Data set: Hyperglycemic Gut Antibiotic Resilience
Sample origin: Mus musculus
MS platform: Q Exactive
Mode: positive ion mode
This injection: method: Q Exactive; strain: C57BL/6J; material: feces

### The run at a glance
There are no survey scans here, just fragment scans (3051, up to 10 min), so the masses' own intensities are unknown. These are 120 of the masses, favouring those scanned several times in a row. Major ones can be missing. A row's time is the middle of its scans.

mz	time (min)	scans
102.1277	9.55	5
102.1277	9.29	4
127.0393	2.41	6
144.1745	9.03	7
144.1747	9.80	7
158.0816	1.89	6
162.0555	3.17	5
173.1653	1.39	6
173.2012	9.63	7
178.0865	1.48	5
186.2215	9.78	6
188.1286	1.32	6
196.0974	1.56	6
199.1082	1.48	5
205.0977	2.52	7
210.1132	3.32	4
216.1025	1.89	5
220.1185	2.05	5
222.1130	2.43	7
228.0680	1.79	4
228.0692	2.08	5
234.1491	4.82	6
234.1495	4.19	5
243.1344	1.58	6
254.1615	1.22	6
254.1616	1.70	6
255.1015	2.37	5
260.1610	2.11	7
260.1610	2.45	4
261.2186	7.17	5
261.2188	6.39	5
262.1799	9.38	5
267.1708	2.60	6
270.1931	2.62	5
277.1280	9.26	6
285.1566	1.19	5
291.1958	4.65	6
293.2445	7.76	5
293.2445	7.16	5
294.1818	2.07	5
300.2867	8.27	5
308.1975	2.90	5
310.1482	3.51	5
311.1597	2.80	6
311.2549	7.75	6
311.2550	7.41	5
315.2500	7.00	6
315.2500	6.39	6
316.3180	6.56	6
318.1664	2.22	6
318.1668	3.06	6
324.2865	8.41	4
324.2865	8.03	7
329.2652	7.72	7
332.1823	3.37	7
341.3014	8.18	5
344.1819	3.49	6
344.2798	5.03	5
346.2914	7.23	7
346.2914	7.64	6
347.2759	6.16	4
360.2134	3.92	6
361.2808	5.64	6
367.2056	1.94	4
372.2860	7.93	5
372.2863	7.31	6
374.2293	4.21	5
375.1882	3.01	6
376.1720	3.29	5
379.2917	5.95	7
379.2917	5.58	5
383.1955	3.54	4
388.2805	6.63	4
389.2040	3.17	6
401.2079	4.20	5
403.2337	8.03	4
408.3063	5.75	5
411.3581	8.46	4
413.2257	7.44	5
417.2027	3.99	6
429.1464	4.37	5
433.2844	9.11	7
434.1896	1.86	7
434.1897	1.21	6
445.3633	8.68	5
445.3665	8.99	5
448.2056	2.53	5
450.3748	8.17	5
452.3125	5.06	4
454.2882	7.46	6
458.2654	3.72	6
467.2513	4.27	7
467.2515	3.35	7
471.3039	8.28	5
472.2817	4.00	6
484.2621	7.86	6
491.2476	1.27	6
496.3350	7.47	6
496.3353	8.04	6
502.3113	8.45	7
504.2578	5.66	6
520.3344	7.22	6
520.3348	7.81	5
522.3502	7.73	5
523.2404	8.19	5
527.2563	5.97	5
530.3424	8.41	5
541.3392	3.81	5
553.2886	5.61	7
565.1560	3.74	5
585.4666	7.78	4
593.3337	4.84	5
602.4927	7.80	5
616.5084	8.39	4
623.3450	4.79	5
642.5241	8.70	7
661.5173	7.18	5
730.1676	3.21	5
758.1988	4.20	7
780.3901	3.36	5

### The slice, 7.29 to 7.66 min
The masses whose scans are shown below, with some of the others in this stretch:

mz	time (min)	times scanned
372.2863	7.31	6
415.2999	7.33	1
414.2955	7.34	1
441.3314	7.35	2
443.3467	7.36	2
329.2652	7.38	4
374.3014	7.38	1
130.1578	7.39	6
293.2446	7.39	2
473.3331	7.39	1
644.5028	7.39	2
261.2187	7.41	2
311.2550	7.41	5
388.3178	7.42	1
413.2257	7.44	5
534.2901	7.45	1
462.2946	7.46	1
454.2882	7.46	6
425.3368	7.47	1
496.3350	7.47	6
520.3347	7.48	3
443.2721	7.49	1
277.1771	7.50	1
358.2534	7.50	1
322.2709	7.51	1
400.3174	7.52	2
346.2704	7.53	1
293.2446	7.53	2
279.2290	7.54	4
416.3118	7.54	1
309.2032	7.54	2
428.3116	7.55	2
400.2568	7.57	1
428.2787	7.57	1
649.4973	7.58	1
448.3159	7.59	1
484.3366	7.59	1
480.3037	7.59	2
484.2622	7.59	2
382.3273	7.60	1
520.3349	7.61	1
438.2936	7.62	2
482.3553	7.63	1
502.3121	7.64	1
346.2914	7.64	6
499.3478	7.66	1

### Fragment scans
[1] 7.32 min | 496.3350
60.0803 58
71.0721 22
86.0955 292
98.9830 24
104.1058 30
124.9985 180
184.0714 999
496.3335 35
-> Composition C24H51NO7P+; not identified further. Estimated probability 1.00. Likely class: Glycerophospholipids.
Annotated peaks: 60.0803 C3H10N+; 86.0955 C5H12N+; 124.9985 C2H6O4P+; 184.0714 C5H15NO4P+

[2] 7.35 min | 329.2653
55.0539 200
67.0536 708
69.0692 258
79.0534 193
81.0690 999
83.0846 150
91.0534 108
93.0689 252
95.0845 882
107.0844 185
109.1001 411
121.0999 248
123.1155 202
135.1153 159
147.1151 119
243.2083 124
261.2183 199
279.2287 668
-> Composition C19H37O4+; not identified further. Another ion of the same compound would help confirm this. Estimated probability 0.90.
Annotated peaks: 55.0539 C4H7+; 67.0536 C5H7+; 69.0692 C5H9+; 79.0534 C6H7+; 81.0690 C6H9+; 83.0846 C6H11+; 91.0534 C7H7+; 93.0689 C7H9+; 95.0845 C7H11+; 107.0844 C8H11+; 109.1001 C8H13+; 121.0999 C9H13+; 123.1155 C9H15+; 135.1153 C10H15+; 147.1151 C11H15+; 243.2083 C18H27+; 261.2183 C18H29O+; 279.2287 C18H31O2+

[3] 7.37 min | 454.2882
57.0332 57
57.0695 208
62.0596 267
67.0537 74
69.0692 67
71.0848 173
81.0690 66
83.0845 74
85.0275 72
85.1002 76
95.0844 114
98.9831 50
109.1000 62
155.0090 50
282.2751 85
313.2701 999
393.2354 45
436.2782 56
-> Likely the lipid LPE 16:0 (C21H44NO7P, [M+H]+). This scan alone may not settle the call. Estimated probability 0.84.
Annotated peaks: 57.0332 C3H5O+; 57.0695 C4H9+; 62.0596 C2H8NO+; 67.0537 C5H7+; 69.0692 C5H9+; 71.0848 C5H11+; 81.0690 C6H9+; 83.0845 C6H11+; 85.0275 C4H5O2+; 85.1002 C6H13+; 95.0844 C7H11+; 98.9831 H4O4P+; 109.1000 C8H13+; 155.0090 C3H8O5P+; 313.2701 C19H37O3+; 393.2354 C19H38O6P+ (loss of C2H7NO); 436.2782 C21H43NO6P+ (loss of H2O)

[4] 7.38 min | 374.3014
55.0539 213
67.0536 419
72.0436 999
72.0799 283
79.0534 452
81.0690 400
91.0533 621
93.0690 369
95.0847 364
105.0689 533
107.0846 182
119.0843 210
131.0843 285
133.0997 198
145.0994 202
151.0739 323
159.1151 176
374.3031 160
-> Tentative composition C24H40NO2+. Estimated probability 0.74.
Annotated peaks: 55.0539 C4H7+; 67.0536 C5H7+; 72.0436 C3H6NO+; 72.0799 C4H10N+; 79.0534 C6H7+; 81.0690 C6H9+; 91.0533 C7H7+; 93.0690 C7H9+; 95.0847 C7H11+; 105.0689 C8H9+; 107.0846 C8H11+; 119.0843 C9H11+; 131.0843 C10H11+; 133.0997 C10H13+; 145.0994 C11H13+; 151.0739 C9H11O2+; 159.1151 C12H15+; 374.3031 precursor

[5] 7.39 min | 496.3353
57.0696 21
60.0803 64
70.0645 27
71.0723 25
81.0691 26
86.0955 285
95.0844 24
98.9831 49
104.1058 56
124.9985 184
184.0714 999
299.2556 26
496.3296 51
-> [M]+ of LPC 16:0, C24H51NO7P; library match, given at the level the spectrum supports. Branching and the place of the chain on the backbone are not determined.
Annotated peaks: 57.0696 C4H9+; 60.0803 C3H10N+; 86.0955 C5H12N+; 95.0844 C7H11+; 98.9831 H4O4P+; 104.1058 C5H14NO+; 124.9985 C2H6O4P+; 184.0714 C5H15NO4P+

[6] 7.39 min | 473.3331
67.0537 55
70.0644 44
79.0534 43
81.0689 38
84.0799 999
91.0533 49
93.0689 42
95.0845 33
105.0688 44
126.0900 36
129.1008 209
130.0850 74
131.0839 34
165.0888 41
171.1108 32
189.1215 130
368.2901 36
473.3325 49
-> C28H45N2O4+; most likely C28H44N2O4 as [M+H]+. No structure assigned. Estimated probability 0.82. Likely class: Carboxylic acids and derivatives. This scan alone may not settle the call.
Annotated peaks: 67.0537 C5H7+; 70.0644 C4H8N+; 79.0534 C6H7+; 84.0799 C5H10N+; 91.0533 C7H7+; 93.0689 C7H9+; 105.0688 C8H9+; 129.1008 C6H13N2O+; 130.0850 C6H12NO2+; 165.0888 C5H13N2O4+; 189.1215 C8H17N2O3+; 473.3325 precursor

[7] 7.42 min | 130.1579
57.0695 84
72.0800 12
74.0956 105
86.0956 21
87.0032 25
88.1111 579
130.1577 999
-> Composition C8H20N+; not identified further. Estimated probability 1.00. Likely class: Organonitrogen compounds.
Annotated peaks: 57.0695 C4H9+ (loss of C4H11N); 74.0956 C4H12N+ (loss of C4H8); 88.1111 C5H14N+ (loss of C3H6); 130.1577 precursor

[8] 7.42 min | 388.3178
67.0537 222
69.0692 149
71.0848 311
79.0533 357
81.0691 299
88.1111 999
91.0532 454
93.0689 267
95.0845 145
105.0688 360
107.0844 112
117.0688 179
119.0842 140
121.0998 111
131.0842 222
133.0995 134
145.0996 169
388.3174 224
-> Tentative composition C25H42NO2+. Estimated probability 0.78.
Annotated peaks: 67.0537 C5H7+; 69.0692 C5H9+; 71.0848 C5H11+; 79.0533 C6H7+; 81.0691 C6H9+; 88.1111 C5H14N+; 91.0532 C7H7+; 93.0689 C7H9+; 95.0845 C7H11+; 105.0688 C8H9+; 107.0844 C8H11+; 117.0688 C9H9+; 119.0842 C9H11+; 121.0998 C9H13+; 131.0842 C10H11+; 133.0995 C10H13+; 145.0996 C11H13+; 388.3174 precursor

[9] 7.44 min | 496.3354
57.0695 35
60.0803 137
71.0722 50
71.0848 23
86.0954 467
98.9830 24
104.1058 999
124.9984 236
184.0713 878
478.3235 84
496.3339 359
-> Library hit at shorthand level: LPC 16:0 | C24H51NO7P | [M]+.
Annotated peaks: 57.0695 C4H9+; 60.0803 C3H10N+; 71.0848 C5H11+; 86.0954 C5H12N+; 98.9830 H4O4P+; 104.1058 C5H14NO+; 124.9984 C2H6O4P+; 184.0713 C5H15NO4P+; 478.3235 C24H49NO6P+ (loss of H2O); 496.3339 precursor

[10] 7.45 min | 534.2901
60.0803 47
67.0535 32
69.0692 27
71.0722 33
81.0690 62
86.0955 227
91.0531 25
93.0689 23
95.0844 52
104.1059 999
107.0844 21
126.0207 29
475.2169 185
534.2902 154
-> Tentatively the lipid LPC 16:0 (C24H50NO7P, [M+K]+). This scan alone may not settle the call. Estimated probability 0.65.
Annotated peaks: 60.0803 C3H10N+; 81.0690 C6H9+; 86.0955 C5H12N+; 95.0844 C7H11+; 104.1059 C5H14NO+; 475.2169 C21H41KO7P+ (loss of C3H9N); 534.2902 precursor

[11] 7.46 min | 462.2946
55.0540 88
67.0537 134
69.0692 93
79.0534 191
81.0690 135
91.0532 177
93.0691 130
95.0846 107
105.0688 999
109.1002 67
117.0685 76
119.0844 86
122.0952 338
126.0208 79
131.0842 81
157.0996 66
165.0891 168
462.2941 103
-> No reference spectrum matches. Formula candidates: C25H40N3O5+ 0.30. Fragments with one fitting formula: 69.0692 C5H9+, 55.0540 C4H7+.

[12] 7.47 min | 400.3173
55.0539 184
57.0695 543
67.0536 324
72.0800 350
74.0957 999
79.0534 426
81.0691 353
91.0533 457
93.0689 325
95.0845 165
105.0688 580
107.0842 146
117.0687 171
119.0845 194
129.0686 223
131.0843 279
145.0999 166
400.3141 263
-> Tentative composition C26H42NO2+. This scan alone may not settle the call. Estimated probability 0.72.
Annotated peaks: 55.0539 C4H7+; 57.0695 C4H9+; 67.0536 C5H7+; 72.0800 C4H10N+; 74.0957 C4H12N+; 79.0534 C6H7+; 81.0691 C6H9+; 91.0533 C7H7+; 93.0689 C7H9+; 95.0845 C7H11+; 105.0688 C8H9+; 107.0842 C8H11+; 117.0687 C9H9+; 119.0845 C9H11+; 129.0686 C10H9+; 131.0843 C10H11+; 145.0999 C11H13+

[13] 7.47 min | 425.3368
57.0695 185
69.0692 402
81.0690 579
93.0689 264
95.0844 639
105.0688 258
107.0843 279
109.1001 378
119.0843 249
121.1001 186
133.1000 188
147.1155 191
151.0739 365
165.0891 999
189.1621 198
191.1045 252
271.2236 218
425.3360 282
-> Tentative composition C29H45O2+. This scan alone may not settle the call. Estimated probability 0.82.
Ranked candidates: alpha-Tocotrienol, CC(C)=CCCC(C)=CCCC(C)=CCCC1(C)CCc2c(C)c(O)c(C)c(C)c2O1 as [M+H]+, p=0.36; C=C(CCC=C(C)CCC=C(C)CCC=C(C)C)CCc1c(C)c(O)c(C)c(C)c1O as [M+H]+, p=0.05; CC(C)=CCCC(C)=CCCC(C)=CCCC(C)(O)CCc1c(C)c(O)c(C)c(C)c1O as [M+H-H2O]+, p=0.04; C=CC(=C(C)CCC=C(C)CCCC(C)C)C1(C)CCc2c(C)c(O)c(C)c(C)c2O1 as [M+H]+, p=0.03; CC(C)=CCCC(C)=CCCC(C)=CCCC(C)(O)CCc1c(C)c(C)c(O)c(O)c1C as [M+H-H2O]+, p=0.03; none of these, p=0.49
Annotated peaks: 57.0695 C4H9+; 69.0692 C5H9+; 81.0690 C6H9+; 93.0689 C7H9+; 95.0844 C7H11+; 105.0688 C8H9+; 107.0843 C8H11+; 109.1001 C8H13+; 119.0843 C9H11+; 121.1001 C9H13+; 133.1000 C10H13+; 147.1155 C11H15+; 151.0739 C9H11O2+; 165.0891 C10H13O2+; 189.1621 C14H21+; 191.1045 C12H15O2+

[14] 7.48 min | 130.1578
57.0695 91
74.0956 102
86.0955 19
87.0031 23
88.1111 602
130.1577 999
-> Tentative composition C8H20N+. This scan alone may not settle the call. Estimated probability 0.81.
Annotated peaks: 57.0695 C4H9+ (loss of C4H11N); 74.0956 C4H12N+ (loss of C4H8); 88.1111 C5H14N+ (loss of C3H6); 130.1577 precursor

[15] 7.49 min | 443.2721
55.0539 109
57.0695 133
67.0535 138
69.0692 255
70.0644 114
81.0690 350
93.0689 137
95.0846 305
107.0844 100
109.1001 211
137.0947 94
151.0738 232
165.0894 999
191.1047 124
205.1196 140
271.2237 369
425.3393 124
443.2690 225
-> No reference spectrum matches. No formula scored well. Fragments with one fitting formula: 70.0644 C4H8N+, 69.0692 C5H9+, 57.0695 C4H9+, 55.0539 C4H7+.

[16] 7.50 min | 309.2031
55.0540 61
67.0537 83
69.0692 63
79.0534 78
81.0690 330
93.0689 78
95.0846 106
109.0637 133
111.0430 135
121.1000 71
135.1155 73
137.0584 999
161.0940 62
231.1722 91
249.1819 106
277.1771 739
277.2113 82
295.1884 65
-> C18H29O4+; most likely C18H28O4 as [M+H]+. No structure assigned. This scan alone may not settle the call. Estimated probability 0.71.
Annotated peaks: 55.0540 C4H7+; 67.0537 C5H7+; 69.0692 C5H9+; 79.0534 C6H7+; 81.0690 C6H9+; 93.0689 C7H9+; 95.0846 C7H11+; 109.0637 C7H9O+; 111.0430 C6H7O2+; 121.1000 C9H13+; 135.1155 C10H15+; 137.0584 C8H9O2+; 231.1722 C16H23O+ (loss of C2H6O3); 249.1819 C16H25O2+ (loss of C2H4O2); 277.1771 C17H25O3+ (loss of CH4O); 295.1884 C17H27O4+ (loss of CH2)

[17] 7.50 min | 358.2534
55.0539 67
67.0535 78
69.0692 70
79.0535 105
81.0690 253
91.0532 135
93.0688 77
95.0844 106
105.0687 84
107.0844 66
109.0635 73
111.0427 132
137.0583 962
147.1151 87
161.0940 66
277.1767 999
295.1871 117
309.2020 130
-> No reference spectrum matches. No formula scored well. Fragments with one fitting formula: 69.0692 C5H9+, 55.0539 C4H7+.

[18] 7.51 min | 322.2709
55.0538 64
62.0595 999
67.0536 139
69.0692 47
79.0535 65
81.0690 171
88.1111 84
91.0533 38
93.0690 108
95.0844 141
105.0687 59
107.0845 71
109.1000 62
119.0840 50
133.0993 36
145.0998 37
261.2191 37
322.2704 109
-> Composition C20H36NO2+; not identified further. Estimated probability 1.00. Likely class: Organonitrogen compounds.
Annotated peaks: 55.0538 C4H7+; 62.0595 C2H8NO+; 67.0536 C5H7+; 69.0692 C5H9+; 79.0535 C6H7+; 81.0690 C6H9+; 88.1111 C5H14N+; 93.0690 C7H9+; 95.0844 C7H11+; 105.0687 C8H9+; 107.0845 C8H11+; 109.1000 C8H13+; 119.0840 C9H11+; 322.2704 precursor

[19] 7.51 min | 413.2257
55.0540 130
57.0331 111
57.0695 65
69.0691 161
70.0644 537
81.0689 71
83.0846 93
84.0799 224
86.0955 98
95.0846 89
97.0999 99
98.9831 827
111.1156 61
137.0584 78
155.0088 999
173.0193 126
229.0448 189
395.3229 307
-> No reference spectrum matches. No formula scored well. Fragments with one fitting formula: 111.1156 C8H15+, 97.0999 C7H13+, 86.0955 C5H12N+, 84.0799 C5H10N+, 83.0846 C6H11+, 70.0644 C4H8N+, 69.0691 C5H9+, 57.0695 C4H9+, 57.0331 C3H5O+, 55.0540 C4H7+. Possible markers: 84.0799 (lysine or pipecolate immonium), 70.0644 (proline immonium).

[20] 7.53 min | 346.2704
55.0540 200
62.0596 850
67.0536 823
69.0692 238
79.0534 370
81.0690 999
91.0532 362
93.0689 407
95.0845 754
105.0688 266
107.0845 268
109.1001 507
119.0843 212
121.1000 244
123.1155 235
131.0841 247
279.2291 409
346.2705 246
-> Tentatively the lipid NAE 20:5 (C22H35NO2, [M+H]+). This scan alone may not settle the call. Estimated probability 0.62.
Annotated peaks: 55.0540 C4H7+; 62.0596 C2H8NO+; 67.0536 C5H7+; 69.0692 C5H9+; 79.0534 C6H7+; 81.0690 C6H9+; 91.0532 C7H7+; 93.0689 C7H9+; 95.0845 C7H11+; 105.0688 C8H9+; 107.0845 C8H11+; 109.1001 C8H13+; 119.0843 C9H11+; 121.1000 C9H13+; 123.1155 C9H15+; 131.0841 C10H11+; 279.2291 C18H31O2+ (loss of C4H5N); 346.2705 precursor

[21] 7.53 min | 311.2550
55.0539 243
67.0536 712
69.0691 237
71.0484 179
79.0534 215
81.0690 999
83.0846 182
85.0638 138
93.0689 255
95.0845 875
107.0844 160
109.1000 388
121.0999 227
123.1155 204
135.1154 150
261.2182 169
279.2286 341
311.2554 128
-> Composition C19H35O3+; not identified further. This scan alone may not settle the call. Estimated probability 0.92.
Annotated peaks: 55.0539 C4H7+; 67.0536 C5H7+; 69.0691 C5H9+; 71.0484 C4H7O+; 79.0534 C6H7+; 81.0690 C6H9+; 83.0846 C6H11+; 85.0638 C5H9O+; 93.0689 C7H9+; 95.0845 C7H11+; 107.0844 C8H11+; 109.1000 C8H13+; 121.0999 C9H13+; 123.1155 C9H15+; 135.1154 C10H15+; 261.2182 C18H29O+; 279.2286 C18H31O2+ (loss of CH4O); 311.2554 precursor

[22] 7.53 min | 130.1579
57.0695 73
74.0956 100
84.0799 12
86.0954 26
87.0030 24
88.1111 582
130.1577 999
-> Tentative composition C8H20N+. Estimated probability 0.90. Likely class: Organonitrogen compounds. This scan alone may not settle the call.
Annotated peaks: 57.0695 C4H9+ (loss of C4H11N); 74.0956 C4H12N+ (loss of C4H8); 86.0954 C5H12N+ (loss of C3H8); 88.1111 C5H14N+ (loss of C3H6); 130.1577 precursor

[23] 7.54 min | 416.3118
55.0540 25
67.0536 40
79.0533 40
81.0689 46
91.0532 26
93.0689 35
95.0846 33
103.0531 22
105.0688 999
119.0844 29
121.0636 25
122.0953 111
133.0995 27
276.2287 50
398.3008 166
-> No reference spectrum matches. Formula candidates: C26H42NO3+ 0.66; C21H42N3O5+ 0.30. Under C26H42NO3+: assigned ions: 398.3008 C26H40NO2+, 122.0953 C8H12N+, 105.0688 C8H9+, 81.0689 C6H9+, 79.0533 C6H7+, 67.0536 C5H7+. Neutral losses: H2O to 398.3008.

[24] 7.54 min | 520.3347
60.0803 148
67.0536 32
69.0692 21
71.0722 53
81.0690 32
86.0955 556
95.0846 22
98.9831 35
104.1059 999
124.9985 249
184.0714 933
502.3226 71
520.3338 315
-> Tentative composition C26H51NO7P+. This scan alone may not settle the call. Estimated probability 0.73.
Annotated peaks: 60.0803 C3H10N+; 86.0955 C5H12N+; 104.1059 C5H14NO+; 124.9985 C2H6O4P+; 184.0714 C5H15NO4P+; 520.3338 precursor

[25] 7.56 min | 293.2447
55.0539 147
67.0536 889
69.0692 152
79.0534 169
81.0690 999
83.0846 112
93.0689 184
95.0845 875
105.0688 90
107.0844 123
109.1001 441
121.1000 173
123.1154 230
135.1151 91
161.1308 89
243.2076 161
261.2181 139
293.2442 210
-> Tentatively the lipid FA 18:3 methyl ester (C19H32O2, [M+H]+). This scan alone may not settle the call. Estimated probability 0.62.
Annotated peaks: 55.0539 C4H7+; 67.0536 C5H7+; 69.0692 C5H9+; 79.0534 C6H7+; 81.0690 C6H9+; 83.0846 C6H11+; 93.0689 C7H9+; 95.0845 C7H11+; 105.0688 C8H9+; 107.0844 C8H11+; 109.1001 C8H13+; 121.1000 C9H13+; 123.1154 C9H15+; 135.1151 C10H15+; 161.1308 C12H17+; 261.2181 C18H29O+ (loss of CH4O); 293.2442 precursor

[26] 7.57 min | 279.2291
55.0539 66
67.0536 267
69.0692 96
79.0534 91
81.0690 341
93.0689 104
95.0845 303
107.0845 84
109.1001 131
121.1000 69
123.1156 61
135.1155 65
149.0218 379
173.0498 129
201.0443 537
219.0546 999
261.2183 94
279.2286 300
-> Composition C18H31O2+; not identified further.

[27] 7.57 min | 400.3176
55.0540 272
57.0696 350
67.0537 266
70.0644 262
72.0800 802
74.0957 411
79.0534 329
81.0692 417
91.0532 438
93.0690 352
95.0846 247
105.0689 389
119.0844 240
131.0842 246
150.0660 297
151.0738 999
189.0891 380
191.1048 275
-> Tentative composition C26H42NO2+. This scan alone may not settle the call. Estimated probability 0.70.
Annotated peaks: 55.0540 C4H7+; 57.0696 C4H9+; 67.0537 C5H7+; 70.0644 C4H8N+; 72.0800 C4H10N+; 74.0957 C4H12N+; 79.0534 C6H7+; 81.0692 C6H9+; 91.0532 C7H7+; 93.0690 C7H9+; 95.0846 C7H11+; 105.0689 C8H9+; 119.0844 C9H11+; 131.0842 C10H11+; 151.0738 C9H11O2+; 189.0891 C12H13O2+; 191.1048 C12H15O2+

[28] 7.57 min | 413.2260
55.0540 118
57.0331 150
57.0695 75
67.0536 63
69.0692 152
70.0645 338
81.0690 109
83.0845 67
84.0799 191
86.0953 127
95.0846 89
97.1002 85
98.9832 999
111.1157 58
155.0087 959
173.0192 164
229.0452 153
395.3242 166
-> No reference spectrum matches. No formula scored well. Fragments with one fitting formula: 111.1157 C8H15+, 97.1002 C7H13+, 86.0953 C5H12N+, 84.0799 C5H10N+, 83.0845 C6H11+, 70.0645 C4H8N+, 69.0692 C5H9+, 57.0695 C4H9+, 57.0331 C3H5O+, 55.0540 C4H7+. Possible markers: 84.0799 (lysine or pipecolate immonium), 70.0645 (proline immonium).

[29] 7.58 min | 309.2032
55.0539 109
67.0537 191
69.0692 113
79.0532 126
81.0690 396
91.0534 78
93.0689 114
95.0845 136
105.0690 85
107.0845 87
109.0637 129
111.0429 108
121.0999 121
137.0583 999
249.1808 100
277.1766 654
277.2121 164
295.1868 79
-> Tentative composition C18H29O4+. This scan alone may not settle the call. Estimated probability 0.83.
Annotated peaks: 55.0539 C4H7+; 67.0537 C5H7+; 69.0692 C5H9+; 79.0532 C6H7+; 81.0690 C6H9+; 91.0534 C7H7+; 93.0689 C7H9+; 95.0845 C7H11+; 105.0690 C8H9+; 107.0845 C8H11+; 109.0637 C7H9O+; 111.0429 C6H7O2+; 121.0999 C9H13+; 137.0583 C8H9O2+; 277.1766 C17H25O3+ (loss of CH4O); 295.1868 C17H27O4+ (loss of CH2)

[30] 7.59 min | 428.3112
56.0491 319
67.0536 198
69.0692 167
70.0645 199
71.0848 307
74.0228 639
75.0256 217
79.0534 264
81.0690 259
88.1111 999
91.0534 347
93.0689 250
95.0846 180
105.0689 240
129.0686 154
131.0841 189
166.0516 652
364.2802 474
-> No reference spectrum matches. Formula candidates: C27H42NO3+ 0.09. Fragments with one fitting formula: 88.1111 C5H14N+, 74.0228 C2H4NO2+, 71.0848 C5H11+, 70.0645 C4H8N+, 69.0692 C5H9+, 56.0491 C3H6N+. Possible markers: 70.0645 (proline immonium).

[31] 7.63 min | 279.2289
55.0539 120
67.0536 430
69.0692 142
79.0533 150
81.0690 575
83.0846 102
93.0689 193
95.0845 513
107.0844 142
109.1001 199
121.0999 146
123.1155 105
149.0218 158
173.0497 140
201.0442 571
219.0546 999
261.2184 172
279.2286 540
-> Composition C18H31O2+; not identified further. This scan alone may not settle the call. Estimated probability 0.94.
Annotated peaks: 55.0539 C4H7+; 67.0536 C5H7+; 69.0692 C5H9+; 79.0533 C6H7+; 81.0690 C6H9+; 83.0846 C6H11+; 93.0689 C7H9+; 95.0845 C7H11+; 107.0844 C8H11+; 109.1001 C8H13+; 121.0999 C9H13+; 123.1155 C9H15+; 261.2184 C18H29O+ (loss of H2O); 279.2286 precursor

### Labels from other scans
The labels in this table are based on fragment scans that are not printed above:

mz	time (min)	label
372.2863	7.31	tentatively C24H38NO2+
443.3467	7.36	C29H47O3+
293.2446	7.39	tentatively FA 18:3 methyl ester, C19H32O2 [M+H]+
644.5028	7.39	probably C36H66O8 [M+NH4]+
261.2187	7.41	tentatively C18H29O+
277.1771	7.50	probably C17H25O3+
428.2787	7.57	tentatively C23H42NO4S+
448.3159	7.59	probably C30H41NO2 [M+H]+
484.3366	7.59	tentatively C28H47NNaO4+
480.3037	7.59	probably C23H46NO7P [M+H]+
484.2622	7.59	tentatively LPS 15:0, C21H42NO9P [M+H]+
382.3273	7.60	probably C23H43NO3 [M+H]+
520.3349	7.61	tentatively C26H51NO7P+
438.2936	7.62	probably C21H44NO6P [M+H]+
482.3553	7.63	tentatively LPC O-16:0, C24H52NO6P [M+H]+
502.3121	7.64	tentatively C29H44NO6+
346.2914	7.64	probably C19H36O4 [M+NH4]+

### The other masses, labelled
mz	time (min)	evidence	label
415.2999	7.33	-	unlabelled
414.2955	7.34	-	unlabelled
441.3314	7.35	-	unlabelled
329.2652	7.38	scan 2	probably C19H37O4+
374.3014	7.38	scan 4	tentatively C24H40NO2+
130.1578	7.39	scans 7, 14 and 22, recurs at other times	C8H20N+ (perhaps background, or a peak's tail)
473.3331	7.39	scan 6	probably C28H44N2O4 [M+H]+
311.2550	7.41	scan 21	probably C19H35O3+
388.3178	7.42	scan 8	tentatively C25H42NO2+
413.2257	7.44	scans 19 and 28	unlabelled
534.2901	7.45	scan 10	tentatively LPC 16:0, C24H50NO7P [M+K]+
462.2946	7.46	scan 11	unlabelled
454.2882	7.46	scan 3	likely LPE 16:0, C21H44NO7P [M+H]+
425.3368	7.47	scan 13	tentatively C29H45O2+
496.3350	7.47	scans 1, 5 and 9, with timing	putatively LPC 16:0, C24H51NO7P [M]+, though it may just be [M+H]+ of the molecule that gives 534.2901 (tentatively LPC 16:0)
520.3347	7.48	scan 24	tentatively C26H51NO7P+
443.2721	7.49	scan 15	unlabelled
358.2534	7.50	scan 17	unlabelled
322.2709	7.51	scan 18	C20H36NO2+
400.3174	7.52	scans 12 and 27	tentatively C26H42NO2+
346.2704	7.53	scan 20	tentatively NAE 20:5, C22H35NO2 [M+H]+
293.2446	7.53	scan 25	tentatively FA 18:3 methyl ester, C19H32O2 [M+H]+
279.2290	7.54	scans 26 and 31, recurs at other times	probably C18H31O2+ (perhaps background, or a peak's tail)
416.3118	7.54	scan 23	unlabelled
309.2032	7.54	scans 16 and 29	probably C18H28O4 [M+H]+
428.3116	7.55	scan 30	unlabelled
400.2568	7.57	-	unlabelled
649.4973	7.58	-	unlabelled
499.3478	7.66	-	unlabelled